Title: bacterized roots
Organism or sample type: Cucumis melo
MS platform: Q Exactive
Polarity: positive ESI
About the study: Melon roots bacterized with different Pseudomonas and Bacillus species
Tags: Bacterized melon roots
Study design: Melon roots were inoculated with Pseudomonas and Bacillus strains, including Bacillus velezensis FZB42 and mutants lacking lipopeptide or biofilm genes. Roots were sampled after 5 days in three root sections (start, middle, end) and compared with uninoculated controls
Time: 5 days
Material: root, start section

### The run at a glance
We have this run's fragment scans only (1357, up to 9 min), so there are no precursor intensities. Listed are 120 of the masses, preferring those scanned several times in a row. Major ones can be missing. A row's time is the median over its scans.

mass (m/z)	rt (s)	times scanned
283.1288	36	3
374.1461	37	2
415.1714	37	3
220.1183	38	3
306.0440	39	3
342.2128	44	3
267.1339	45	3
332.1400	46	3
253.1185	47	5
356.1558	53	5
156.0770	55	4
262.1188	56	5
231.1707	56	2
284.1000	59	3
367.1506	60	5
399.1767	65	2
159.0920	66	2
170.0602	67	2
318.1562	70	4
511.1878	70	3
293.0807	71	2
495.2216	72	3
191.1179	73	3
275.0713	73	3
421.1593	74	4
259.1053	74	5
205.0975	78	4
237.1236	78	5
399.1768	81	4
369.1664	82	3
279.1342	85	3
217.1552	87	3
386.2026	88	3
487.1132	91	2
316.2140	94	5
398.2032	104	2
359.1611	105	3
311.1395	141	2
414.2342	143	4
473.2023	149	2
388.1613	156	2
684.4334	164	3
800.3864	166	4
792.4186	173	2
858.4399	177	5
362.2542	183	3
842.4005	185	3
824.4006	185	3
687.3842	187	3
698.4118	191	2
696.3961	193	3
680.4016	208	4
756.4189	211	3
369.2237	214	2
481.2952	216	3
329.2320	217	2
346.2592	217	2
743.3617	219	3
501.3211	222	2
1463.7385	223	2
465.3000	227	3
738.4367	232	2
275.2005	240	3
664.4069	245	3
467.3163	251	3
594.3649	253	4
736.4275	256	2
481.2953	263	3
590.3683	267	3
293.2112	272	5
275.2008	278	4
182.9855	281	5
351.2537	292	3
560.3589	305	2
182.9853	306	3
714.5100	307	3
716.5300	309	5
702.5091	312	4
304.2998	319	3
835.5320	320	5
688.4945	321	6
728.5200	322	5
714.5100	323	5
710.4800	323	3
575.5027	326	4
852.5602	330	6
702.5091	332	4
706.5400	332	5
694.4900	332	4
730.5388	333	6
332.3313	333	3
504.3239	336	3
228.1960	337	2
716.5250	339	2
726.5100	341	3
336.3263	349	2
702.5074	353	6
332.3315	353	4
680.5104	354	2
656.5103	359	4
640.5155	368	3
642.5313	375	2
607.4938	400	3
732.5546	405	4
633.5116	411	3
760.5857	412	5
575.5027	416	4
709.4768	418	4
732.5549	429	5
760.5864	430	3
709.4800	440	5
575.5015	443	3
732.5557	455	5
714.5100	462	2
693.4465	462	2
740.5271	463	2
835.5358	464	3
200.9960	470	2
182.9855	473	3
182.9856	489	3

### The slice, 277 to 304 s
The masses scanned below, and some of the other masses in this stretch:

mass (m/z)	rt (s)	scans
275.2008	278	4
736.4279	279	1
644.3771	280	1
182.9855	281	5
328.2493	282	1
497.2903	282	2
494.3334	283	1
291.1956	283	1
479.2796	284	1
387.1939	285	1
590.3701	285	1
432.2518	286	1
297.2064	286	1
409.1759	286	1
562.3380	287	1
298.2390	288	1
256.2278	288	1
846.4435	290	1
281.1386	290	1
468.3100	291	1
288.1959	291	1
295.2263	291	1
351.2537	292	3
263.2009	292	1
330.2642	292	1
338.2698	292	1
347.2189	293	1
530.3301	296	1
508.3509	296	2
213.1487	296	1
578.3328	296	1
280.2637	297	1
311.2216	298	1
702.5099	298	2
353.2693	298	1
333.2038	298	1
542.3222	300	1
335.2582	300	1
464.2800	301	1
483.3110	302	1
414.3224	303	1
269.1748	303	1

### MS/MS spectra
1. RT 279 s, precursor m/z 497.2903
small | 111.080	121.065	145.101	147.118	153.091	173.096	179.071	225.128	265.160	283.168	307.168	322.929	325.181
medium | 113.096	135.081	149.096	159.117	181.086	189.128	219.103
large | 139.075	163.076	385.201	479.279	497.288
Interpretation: Composition C30H41O6+; not identified further. Likely class: Steroids and steroid derivatives. Possibly formed in the source.
Annotated peaks:
  497.288 C30H41O6+ (precursor)
  479.279 C30H39O5+ (loss of H2O)
  385.201 C23H29O5+
  325.181 C21H25O3+
  307.168 C21H23O2+
  265.160 C19H21O+
  219.103 C13H15O3+
  189.128 C13H17O+
  181.086 C10H13O3+
  163.076 C10H11O2+
  159.117 C12H15+
  149.096 C10H13O+
  145.101 C11H13+
  139.075 C8H11O2+
  135.081 C9H11O+
  113.096 C7H13O+

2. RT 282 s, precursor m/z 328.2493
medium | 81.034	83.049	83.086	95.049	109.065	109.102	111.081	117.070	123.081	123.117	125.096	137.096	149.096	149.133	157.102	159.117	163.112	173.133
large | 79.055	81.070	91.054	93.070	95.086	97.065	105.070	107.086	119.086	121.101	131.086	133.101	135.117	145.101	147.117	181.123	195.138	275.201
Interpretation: Composition C18H34NO4+; not identified further.
Annotated peaks:
  275.201 C18H27O2+ (loss of 2 H2O + NH3)
  195.138 C12H19O2+
  181.123 C11H17O2+
  173.133 C13H17+
  163.112 C11H15O+
  159.117 C12H15+
  157.102 C12H13+
  149.133 C11H17+
  149.096 C10H13O+
  147.117 C11H15+
  145.101 C11H13+
  137.096 C9H13O+
  135.117 C10H15+
  133.101 C10H13+
  131.086 C10H11+
  125.096 C8H13O+
  123.117 C9H15+
  123.081 C8H11O+
  119.086 C9H11+
  117.070 C9H9+
  111.081 C7H11O+
  109.102 C8H13+
  109.065 C7H9O+
  107.086 C8H11+
  105.070 C8H9+
  97.065 C6H9O+
  95.086 C7H11+
  95.049 C6H7O+
  93.070 C7H9+
  91.054 C7H7+
  83.086 C6H11+
  83.049 C5H7O+
  81.070 C6H9+
  81.034 C5H5O+
  79.055 C6H7+

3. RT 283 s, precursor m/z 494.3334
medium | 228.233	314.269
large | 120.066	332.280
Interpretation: Best ion formula, uncertain: C24H48NO9+.
Annotated peaks:
  332.280 C18H38NO4+
  314.269 C18H36NO3+
  228.233 C14H30NO+
  120.066 C4H10NO3+

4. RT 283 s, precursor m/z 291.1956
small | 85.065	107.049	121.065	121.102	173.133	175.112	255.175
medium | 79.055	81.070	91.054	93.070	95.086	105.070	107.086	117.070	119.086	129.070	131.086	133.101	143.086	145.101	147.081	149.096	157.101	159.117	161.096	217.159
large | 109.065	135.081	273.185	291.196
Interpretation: Composition C18H27O3+; not identified further.
Annotated peaks:
  291.196 C18H27O3+ (precursor)
  273.185 C18H25O2+ (loss of H2O)
  255.175 C18H23O+ (loss of 2 H2O)
  217.159 C15H21O+ (loss of C3H6O2)
  161.096 C11H13O+
  159.117 C12H15+
  157.101 C12H13+
  149.096 C10H13O+
  147.081 C10H11O+
  145.101 C11H13+
  143.086 C11H11+
  135.081 C9H11O+
  133.101 C10H13+
  131.086 C10H11+
  129.070 C10H9+
  119.086 C9H11+
  117.070 C9H9+
  109.065 C7H9O+
  107.086 C8H11+
  107.049 C7H7O+
  105.070 C8H9+
  95.086 C7H11+
  93.070 C7H9+
  91.054 C7H7+
  81.070 C6H9+
  79.055 C6H7+

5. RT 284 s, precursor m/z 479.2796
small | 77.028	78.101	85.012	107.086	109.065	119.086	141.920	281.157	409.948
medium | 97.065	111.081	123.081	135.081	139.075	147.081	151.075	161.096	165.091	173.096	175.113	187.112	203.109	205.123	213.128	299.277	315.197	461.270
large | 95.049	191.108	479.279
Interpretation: [M+H-2H2O]+ of C30H42O7; probably Cucurbitacin I, CC(C)(O)C=CC(=O)C(C)(O)C1C(O)CC2(C)C3CC=C4C(C=C(O)C(=O)C4(C)C)C3(C)C(=O)CC12C or a near isomer.
Annotated peaks:
  479.279 C30H39O5+ (precursor)
  461.270 C30H37O4+ (loss of H2O)
  315.197 C20H27O3+
  213.128 C15H17O+
  205.123 C13H17O2+
  187.112 C13H15O+
  175.113 C12H15O+
  173.096 C12H13O+
  165.091 C10H13O2+
  161.096 C11H13O+
  151.075 C9H11O2+
  147.081 C10H11O+
  139.075 C8H11O2+
  135.081 C9H11O+
  123.081 C8H11O+
  119.086 C9H11+
  111.081 C7H11O+
  109.065 C7H9O+
  107.086 C8H11+
  97.065 C6H9O+
  95.049 C6H7O+
Possible structures for C30H42O7 [M+H-2H2O]+ (probability):
  Cucurbitacin I, CC(C)(O)C=CC(=O)C(C)(O)C1C(O)CC2(C)C3CC=C4C(C=C(O)C(=O)C4(C)C)C3(C)C(=O)CC12C, p=0.41
  something else, p=0.59

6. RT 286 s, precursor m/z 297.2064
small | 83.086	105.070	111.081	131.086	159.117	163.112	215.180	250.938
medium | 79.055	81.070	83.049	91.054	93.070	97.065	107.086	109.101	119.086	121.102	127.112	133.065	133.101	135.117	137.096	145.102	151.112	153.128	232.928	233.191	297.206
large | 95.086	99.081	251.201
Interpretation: Best ion formula, uncertain: C17H29O4+.
Annotated peaks:
  297.206 C17H29O4+ (precursor)
  251.201 C16H27O2+ (loss of CH2O2)
  233.191 C16H25O+ (loss of CH2O2 + H2O)
  215.180 C16H23+
  159.117 C12H15+
  153.128 C10H17O+
  151.112 C10H15O+
  145.102 C11H13+
  137.096 C9H13O+
  135.117 C10H15+
  133.101 C10H13+
  133.065 C9H9O+
  131.086 C10H11+
  127.112 C8H15O+
  119.086 C9H11+
  111.081 C7H11O+
  109.101 C8H13+
  107.086 C8H11+
  105.070 C8H9+
  99.081 C6H11O+
  97.065 C6H9O+
  95.086 C7H11+
  93.070 C7H9+
  91.054 C7H7+
  83.086 C6H11+
  83.049 C5H7O+
  81.070 C6H9+
  79.055 C6H7+

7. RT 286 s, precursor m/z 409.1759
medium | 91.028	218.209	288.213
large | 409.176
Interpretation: Best ion formula, uncertain: C21H26N2NaO5+. This ion alone may not settle the call.

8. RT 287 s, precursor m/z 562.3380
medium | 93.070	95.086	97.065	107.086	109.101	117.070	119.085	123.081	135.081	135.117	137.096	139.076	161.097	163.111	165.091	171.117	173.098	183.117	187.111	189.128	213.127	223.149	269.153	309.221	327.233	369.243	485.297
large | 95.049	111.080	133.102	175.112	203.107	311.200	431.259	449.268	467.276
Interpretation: Ion C31H48NO8+, likely [M+NH4]+ of C31H44O8; structure open.
Annotated peaks:
  449.268 C29H37O4+
  431.259 C29H35O3+
  369.243 C24H33O3+
  327.233 C22H31O2+
  311.200 C21H27O2+
  309.221 C22H29O+
  269.153 C18H21O2+
  223.149 C17H19+
  213.127 C15H17O+
  203.107 C13H15O2+
  189.128 C13H17O+
  183.117 C14H15+
  175.112 C12H15O+
  171.117 C13H15+
  165.091 C10H13O2+
  163.111 C11H15O+
  161.097 C11H13O+
  139.076 C8H11O2+
  137.096 C9H13O+
  135.117 C10H15+
  135.081 C9H11O+
  133.102 C10H13+
  123.081 C8H11O+
  119.085 C9H11+
  117.070 C9H9+
  111.080 C7H11O+
  109.101 C8H13+
  107.086 C8H11+
  97.065 C6H9O+
  95.086 C7H11+
  95.049 C6H7O+
  93.070 C7H9+
Possible structures for C31H44O8 [M+NH4]+ (probability):
  CC(=O)OC(C)(C)C=CC(=O)C(C)(O)C1C(O)CC2(C)C3CC=C4C(CC(O)C(=O)C4(C)C)C3C(=O)CC12C, p=0.24
  CC(=O)OC(C)C=CC(=O)C(C)(O)C1C(O)CC2(C)C3CC=C4C(CC(O)C(=O)C4(C)C)C3(C)C(=O)CC12C, p=0.05
  something else, p=0.71

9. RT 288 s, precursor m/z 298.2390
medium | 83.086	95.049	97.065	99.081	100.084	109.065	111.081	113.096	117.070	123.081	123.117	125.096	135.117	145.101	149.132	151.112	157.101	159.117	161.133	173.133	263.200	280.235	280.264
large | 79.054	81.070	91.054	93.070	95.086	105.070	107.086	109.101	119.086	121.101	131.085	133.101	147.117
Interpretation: Composition C17H32NO3+; not identified further.
Annotated peaks:
  263.200 C17H27O2+ (loss of H2O + NH3)
  161.133 C12H17+
  159.117 C12H15+
  157.101 C12H13+
  151.112 C10H15O+
  149.132 C11H17+
  147.117 C11H15+
  145.101 C11H13+
  135.117 C10H15+
  133.101 C10H13+
  131.085 C10H11+
  125.096 C8H13O+
  123.117 C9H15+
  123.081 C8H11O+
  119.086 C9H11+
  117.070 C9H9+
  113.096 C7H13O+
  111.081 C7H11O+
  109.101 C8H13+
  109.065 C7H9O+
  107.086 C8H11+
  105.070 C8H9+
  99.081 C6H11O+
  97.065 C6H9O+
  95.086 C7H11+
  95.049 C6H7O+
  93.070 C7H9+
  91.054 C7H7+
  83.086 C6H11+
  81.070 C6H9+
  79.054 C6H7+

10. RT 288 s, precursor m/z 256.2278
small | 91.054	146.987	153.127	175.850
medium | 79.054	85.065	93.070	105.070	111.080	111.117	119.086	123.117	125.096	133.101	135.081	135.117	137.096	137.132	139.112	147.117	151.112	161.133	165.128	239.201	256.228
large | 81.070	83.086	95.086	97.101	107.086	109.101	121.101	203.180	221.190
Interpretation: Composition C15H30NO2+; not identified further.
Annotated peaks:
  256.228 C15H30NO2+ (precursor)
  239.201 C15H27O2+ (loss of NH3)
  221.190 C15H25O+ (loss of H2O + NH3)
  203.180 C15H23+ (loss of 2 H2O + NH3)
  161.133 C12H17+
  153.127 C10H17O+
  139.112 C9H15O+
  137.132 C10H17+
  137.096 C9H13O+
  135.117 C10H15+
  135.081 C9H11O+
  133.101 C10H13+
  125.096 C8H13O+
  123.117 C9H15+
  119.086 C9H11+
  111.117 C8H15+
  111.080 C7H11O+
  109.101 C8H13+
  107.086 C8H11+
  105.070 C8H9+
  97.101 C7H13+
  95.086 C7H11+
  93.070 C7H9+
  91.054 C7H7+
  85.065 C5H9O+
  83.086 C6H11+
  81.070 C6H9+
  79.054 C6H7+

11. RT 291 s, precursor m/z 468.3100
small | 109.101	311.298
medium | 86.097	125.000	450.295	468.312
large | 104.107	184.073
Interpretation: Level 3: LPC 14:0 | C22H46NO7P | [M+H]+.
Annotated peaks:
  468.312 C22H47NO7P+ (precursor)
  184.073 C5H15NO4P+
  125.000 C2H6O4P+
  109.101 C8H13+
  104.107 C5H14NO+
  86.097 C5H12N+

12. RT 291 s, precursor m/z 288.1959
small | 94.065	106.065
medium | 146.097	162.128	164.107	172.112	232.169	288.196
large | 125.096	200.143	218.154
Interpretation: Composition C18H26NO2+; not identified further.
Annotated peaks:
  288.196 C18H26NO2+ (precursor)
  232.169 C15H22NO+ (loss of C3H4O)
  218.154 C14H20NO+ (loss of C4H6O)
  200.143 C14H18N+ (loss of C4H8O2)
  172.112 C12H14N+
  164.107 C10H14NO+
  162.128 C11H16N+
  146.097 C10H12N+
  125.096 C8H13O+
  94.065 C6H8N+

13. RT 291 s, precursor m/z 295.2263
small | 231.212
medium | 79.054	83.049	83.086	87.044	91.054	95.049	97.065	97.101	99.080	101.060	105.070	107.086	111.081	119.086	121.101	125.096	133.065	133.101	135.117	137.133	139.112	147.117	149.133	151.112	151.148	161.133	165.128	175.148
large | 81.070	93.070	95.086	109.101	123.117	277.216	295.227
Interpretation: Composition C18H31O3+; not identified further.
Annotated peaks:
  295.227 C18H31O3+ (precursor)
  277.216 C18H29O2+ (loss of H2O)
  231.212 C17H27+ (loss of CH2O2 + H2O)
  175.148 C13H19+
  165.128 C11H17O+
  161.133 C12H17+
  151.148 C11H19+
  151.112 C10H15O+
  149.133 C11H17+
  147.117 C11H15+
  139.112 C9H15O+
  137.133 C10H17+
  135.117 C10H15+
  133.101 C10H13+
  133.065 C9H9O+
  125.096 C8H13O+
  123.117 C9H15+
  119.086 C9H11+
  111.081 C7H11O+
  109.101 C8H13+
  107.086 C8H11+
  105.070 C8H9+
  101.060 C5H9O2+
  99.080 C6H11O+
  97.101 C7H13+
  97.065 C6H9O+
  95.086 C7H11+
  95.049 C6H7O+
  93.070 C7H9+
  91.054 C7H7+
  87.044 C4H7O2+
  83.086 C6H11+
  83.049 C5H7O+
  81.070 C6H9+
  79.054 C6H7+

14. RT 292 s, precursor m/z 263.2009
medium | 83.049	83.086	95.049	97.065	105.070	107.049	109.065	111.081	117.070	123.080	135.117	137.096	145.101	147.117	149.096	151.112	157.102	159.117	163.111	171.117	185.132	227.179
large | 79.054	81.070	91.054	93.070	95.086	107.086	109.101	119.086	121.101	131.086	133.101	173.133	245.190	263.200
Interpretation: Composition C17H27O2+; not identified further.
Annotated peaks:
  263.200 C17H27O2+ (precursor)
  245.190 C17H25O+ (loss of H2O)
  227.179 C17H23+ (loss of 2 H2O)
  185.132 C14H17+
  173.133 C13H17+ (loss of C4H10O2)
  163.111 C11H15O+
  159.117 C12H15+
  151.112 C10H15O+
  149.096 C10H13O+
  147.117 C11H15+
  145.101 C11H13+
  137.096 C9H13O+
  135.117 C10H15+
  133.101 C10H13+
  131.086 C10H11+
  123.080 C8H11O+
  119.086 C9H11+
  117.070 C9H9+
  111.081 C7H11O+
  109.101 C8H13+
  109.065 C7H9O+
  107.086 C8H11+
  107.049 C7H7O+
  105.070 C8H9+
  97.065 C6H9O+
  95.086 C7H11+
  95.049 C6H7O+
  93.070 C7H9+
  91.054 C7H7+
  83.086 C6H11+
  83.049 C5H7O+
  81.070 C6H9+
  79.054 C6H7+

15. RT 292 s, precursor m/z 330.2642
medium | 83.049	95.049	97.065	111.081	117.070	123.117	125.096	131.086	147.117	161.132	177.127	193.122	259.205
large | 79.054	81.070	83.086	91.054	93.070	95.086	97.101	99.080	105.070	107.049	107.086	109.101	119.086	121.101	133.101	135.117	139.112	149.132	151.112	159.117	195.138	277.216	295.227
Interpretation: Ion C18H36NO4+, likely [M+NH4]+ of C18H32O4; structure open.
Annotated peaks:
  295.227 C18H31O3+ (loss of H2O + NH3)
  277.216 C18H29O2+ (loss of 2 H2O + NH3)
  259.205 C18H27O+
  177.127 C12H17O+
  161.132 C12H17+
  159.117 C12H15+
  151.112 C10H15O+
  149.132 C11H17+
  147.117 C11H15+
  139.112 C9H15O+
  135.117 C10H15+
  133.101 C10H13+
  131.086 C10H11+
  125.096 C8H13O+
  123.117 C9H15+
  119.086 C9H11+
  117.070 C9H9+
  111.081 C7H11O+
  109.101 C8H13+
  107.086 C8H11+
  107.049 C7H7O+
  105.070 C8H9+
  99.080 C6H11O+
  97.101 C7H13+
  97.065 C6H9O+
  95.086 C7H11+
  95.049 C6H7O+
  93.070 C7H9+
  91.054 C7H7+
  83.086 C6H11+
  83.049 C5H7O+
  81.070 C6H9+
  79.054 C6H7+

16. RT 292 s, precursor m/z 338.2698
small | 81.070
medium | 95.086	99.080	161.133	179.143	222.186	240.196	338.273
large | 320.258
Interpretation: Tentatively the lipid NAE 18:3;O (C20H35NO3, [M+H]+).
Annotated peaks:
  338.273 C20H36NO3+ (precursor)
  320.258 C20H34NO2+ (loss of H2O)
  240.196 C14H26NO2+ (loss of C6H10O)
  222.186 C14H24NO+
  179.143 C12H19O+
  161.133 C12H17+
  99.080 C6H11O+
  95.086 C7H11+
  81.070 C6H9+

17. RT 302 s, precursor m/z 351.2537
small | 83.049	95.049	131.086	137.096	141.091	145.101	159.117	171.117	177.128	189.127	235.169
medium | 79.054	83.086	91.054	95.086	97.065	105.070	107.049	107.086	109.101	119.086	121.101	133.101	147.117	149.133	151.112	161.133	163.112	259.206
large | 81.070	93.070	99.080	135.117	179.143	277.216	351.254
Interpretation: Composition C21H35O4+; not identified further.
Annotated peaks:
  351.254 C21H35O4+ (precursor)
  277.216 C18H29O2+ (loss of C3H6O2)
  259.206 C18H27O+ (loss of C3H8O3)
  235.169 C15H23O2+
  179.143 C12H19O+
  177.128 C12H17O+
  163.112 C11H15O+
  161.133 C12H17+
  159.117 C12H15+
  151.112 C10H15O+
  149.133 C11H17+
  147.117 C11H15+
  145.101 C11H13+
  137.096 C9H13O+
  135.117 C10H15+
  133.101 C10H13+
  131.086 C10H11+
  119.086 C9H11+
  109.101 C8H13+
  107.086 C8H11+
  107.049 C7H7O+
  105.070 C8H9+
  99.080 C6H11O+
  97.065 C6H9O+
  95.086 C7H11+
  95.049 C6H7O+
  93.070 C7H9+
  91.054 C7H7+
  83.086 C6H11+
  83.049 C5H7O+
  81.070 C6H9+
  79.054 C6H7+

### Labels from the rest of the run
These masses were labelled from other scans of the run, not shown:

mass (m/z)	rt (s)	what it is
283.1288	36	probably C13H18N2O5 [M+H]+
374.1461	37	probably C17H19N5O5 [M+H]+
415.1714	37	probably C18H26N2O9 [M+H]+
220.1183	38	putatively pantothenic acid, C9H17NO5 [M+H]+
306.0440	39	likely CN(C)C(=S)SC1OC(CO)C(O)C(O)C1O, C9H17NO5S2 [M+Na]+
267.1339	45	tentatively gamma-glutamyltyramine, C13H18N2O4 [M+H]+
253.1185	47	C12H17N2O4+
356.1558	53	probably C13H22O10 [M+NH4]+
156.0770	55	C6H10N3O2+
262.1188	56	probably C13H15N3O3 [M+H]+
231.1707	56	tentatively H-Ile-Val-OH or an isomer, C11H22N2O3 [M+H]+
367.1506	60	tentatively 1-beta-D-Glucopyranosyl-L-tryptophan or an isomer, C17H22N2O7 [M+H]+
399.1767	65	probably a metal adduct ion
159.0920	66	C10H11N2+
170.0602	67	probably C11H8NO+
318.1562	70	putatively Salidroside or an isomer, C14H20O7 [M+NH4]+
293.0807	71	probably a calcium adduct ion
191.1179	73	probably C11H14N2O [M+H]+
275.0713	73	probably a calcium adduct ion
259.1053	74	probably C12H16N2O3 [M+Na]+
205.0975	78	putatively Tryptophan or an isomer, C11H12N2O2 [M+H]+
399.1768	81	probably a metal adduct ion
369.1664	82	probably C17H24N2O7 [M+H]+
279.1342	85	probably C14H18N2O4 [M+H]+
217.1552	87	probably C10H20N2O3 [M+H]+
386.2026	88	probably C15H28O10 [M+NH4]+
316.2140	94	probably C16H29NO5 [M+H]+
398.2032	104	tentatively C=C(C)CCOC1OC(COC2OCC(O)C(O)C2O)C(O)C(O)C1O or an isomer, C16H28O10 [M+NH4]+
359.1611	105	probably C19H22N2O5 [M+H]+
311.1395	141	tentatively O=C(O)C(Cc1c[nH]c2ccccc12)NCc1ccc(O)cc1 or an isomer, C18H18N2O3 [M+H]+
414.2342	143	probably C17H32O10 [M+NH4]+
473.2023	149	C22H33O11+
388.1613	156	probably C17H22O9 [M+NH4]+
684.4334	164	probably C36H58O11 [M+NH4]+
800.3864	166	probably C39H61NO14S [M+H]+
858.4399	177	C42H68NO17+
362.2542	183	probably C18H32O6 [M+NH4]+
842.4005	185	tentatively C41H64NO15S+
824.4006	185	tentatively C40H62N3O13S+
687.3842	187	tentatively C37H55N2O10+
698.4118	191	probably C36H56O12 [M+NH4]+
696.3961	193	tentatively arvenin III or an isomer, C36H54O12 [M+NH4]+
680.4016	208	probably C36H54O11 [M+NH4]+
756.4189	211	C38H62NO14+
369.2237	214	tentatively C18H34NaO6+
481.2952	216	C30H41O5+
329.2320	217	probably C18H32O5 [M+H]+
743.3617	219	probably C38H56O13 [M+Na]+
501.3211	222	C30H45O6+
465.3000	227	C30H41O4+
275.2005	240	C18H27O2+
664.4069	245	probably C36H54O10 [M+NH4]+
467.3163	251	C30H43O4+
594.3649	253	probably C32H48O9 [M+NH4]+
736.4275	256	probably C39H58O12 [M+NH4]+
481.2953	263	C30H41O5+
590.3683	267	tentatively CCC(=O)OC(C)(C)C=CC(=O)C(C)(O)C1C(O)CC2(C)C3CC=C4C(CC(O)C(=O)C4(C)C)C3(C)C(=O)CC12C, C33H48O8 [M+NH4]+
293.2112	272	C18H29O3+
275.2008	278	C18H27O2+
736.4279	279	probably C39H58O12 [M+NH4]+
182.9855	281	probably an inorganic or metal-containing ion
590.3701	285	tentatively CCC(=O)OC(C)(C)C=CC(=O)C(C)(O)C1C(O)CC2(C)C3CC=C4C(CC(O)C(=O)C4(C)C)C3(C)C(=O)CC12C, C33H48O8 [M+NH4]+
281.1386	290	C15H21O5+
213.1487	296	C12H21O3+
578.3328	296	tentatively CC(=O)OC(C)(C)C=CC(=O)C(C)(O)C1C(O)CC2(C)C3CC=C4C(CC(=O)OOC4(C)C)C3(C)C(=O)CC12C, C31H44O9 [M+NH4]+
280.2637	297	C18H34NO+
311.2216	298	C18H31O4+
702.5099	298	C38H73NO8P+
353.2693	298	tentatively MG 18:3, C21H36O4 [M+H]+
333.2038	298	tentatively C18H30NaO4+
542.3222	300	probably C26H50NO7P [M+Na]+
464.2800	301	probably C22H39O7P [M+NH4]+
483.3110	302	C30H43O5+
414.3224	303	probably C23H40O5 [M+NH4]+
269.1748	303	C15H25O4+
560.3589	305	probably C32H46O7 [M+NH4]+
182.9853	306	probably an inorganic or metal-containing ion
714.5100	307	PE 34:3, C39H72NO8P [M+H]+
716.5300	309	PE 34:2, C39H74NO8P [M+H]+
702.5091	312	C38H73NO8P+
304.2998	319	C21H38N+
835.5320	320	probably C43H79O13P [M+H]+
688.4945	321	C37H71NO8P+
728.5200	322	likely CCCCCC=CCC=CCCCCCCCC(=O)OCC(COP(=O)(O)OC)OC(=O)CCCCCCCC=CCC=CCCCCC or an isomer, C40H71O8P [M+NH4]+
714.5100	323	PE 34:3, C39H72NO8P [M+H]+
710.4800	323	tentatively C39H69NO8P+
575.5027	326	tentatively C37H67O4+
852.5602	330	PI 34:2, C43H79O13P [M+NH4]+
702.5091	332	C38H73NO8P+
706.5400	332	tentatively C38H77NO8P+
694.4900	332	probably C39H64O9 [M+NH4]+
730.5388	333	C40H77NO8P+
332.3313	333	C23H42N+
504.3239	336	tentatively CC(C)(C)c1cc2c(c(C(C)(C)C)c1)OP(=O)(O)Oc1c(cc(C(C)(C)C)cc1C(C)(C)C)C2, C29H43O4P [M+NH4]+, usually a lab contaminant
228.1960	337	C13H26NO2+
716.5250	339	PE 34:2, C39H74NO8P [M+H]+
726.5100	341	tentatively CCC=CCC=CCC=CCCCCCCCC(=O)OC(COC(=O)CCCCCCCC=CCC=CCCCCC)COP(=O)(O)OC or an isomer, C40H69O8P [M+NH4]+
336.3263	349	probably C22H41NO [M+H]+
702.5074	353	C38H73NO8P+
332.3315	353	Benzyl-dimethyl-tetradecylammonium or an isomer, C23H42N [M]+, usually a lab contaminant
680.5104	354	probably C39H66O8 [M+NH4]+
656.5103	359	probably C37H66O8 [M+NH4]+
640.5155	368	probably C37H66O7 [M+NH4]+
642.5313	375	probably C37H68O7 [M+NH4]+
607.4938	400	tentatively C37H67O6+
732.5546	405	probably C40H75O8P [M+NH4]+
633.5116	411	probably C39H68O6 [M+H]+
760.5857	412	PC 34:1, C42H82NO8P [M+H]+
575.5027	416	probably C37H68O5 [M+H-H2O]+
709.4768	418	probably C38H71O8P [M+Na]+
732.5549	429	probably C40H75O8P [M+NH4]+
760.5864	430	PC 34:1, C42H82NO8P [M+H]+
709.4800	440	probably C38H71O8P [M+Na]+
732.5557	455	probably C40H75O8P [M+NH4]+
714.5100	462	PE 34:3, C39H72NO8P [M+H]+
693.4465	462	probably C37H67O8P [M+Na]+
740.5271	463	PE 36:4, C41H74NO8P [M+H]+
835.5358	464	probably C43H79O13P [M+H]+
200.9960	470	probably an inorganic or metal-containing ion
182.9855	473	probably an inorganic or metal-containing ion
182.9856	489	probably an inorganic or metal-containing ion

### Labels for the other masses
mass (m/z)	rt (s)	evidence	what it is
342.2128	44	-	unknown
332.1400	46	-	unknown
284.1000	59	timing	probably [M+Na]+ of the molecule that gives 262.1188 (C13H15N3O3)
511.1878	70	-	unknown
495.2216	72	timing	probably [2M+Na]+ of the molecule that gives 259.1053 (C12H16N2O3)
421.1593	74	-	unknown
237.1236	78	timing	probably [M+H]+ of the molecule that gives 259.1053 (C12H16N2O3)
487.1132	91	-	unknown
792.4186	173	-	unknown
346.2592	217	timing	probably [M+NH4]+ of the molecule that gives 329.2320 (C18H32O5)
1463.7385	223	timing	probably [2M+Na]+ of the molecule that gives 743.3617 (C38H56O13)
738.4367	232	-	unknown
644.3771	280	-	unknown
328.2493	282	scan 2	C18H34NO4+
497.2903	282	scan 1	C30H41O6+
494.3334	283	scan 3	tentatively C24H48NO9+
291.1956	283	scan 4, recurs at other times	C18H27O3+ (perhaps background, or a peak's tail)
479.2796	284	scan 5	likely Cucurbitacin I or an isomer, C30H42O7 [M+H-2H2O]+
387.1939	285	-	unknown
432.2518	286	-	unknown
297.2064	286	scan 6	tentatively C17H29O4+
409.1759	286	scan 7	tentatively C21H26N2NaO5+
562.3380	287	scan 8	probably C31H44O8 [M+NH4]+
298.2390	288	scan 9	C17H32NO3+
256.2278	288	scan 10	C15H30NO2+
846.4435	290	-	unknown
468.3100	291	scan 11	LPC 14:0, C22H46NO7P [M+H]+
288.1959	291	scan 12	C18H26NO2+
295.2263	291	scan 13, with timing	probably [M+H-H2O]+ of the molecule that gives 330.2642 (C18H32O4)
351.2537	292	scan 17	C21H35O4+
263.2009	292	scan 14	C17H27O2+
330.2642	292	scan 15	probably C18H32O4 [M+NH4]+
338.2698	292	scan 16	tentatively NAE 18:3;O, C20H35NO3 [M+H]+
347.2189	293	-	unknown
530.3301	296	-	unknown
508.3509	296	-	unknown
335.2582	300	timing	probably [M+H-H2O]+ of the molecule that gives 353.2693 (tentatively MG 18:3)
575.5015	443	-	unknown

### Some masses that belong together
- At 56 s, 2 masses probably come from one molecule, C13H15N3O3: 262.1188 [M+H]+ and 284.1000 [M+Na]+.
- At 74 s, 3 masses probably come from one molecule, C12H16N2O3: 259.1053 [M+Na]+, 237.1236 [M+H]+ and 495.2216 [2M+Na]+.
- At 217 s, 2 masses probably come from one molecule, C18H32O5: 329.2320 [M+H]+ and 346.2592 [M+NH4]+.
- At 219 s, 2 masses probably come from one molecule, C38H56O13: 743.3617 [M+Na]+ and 1463.7385 [2M+Na]+.
- At 292 s, 2 masses probably come from one molecule, C18H32O4: 330.2642 [M+NH4]+ and 295.2263 [M+H-H2O]+.
- At 298 s, 2 masses probably come from one molecule, tentatively MG 18:3 (C21H36O4): 353.2693 [M+H]+ and 335.2582 [M+H-H2O]+.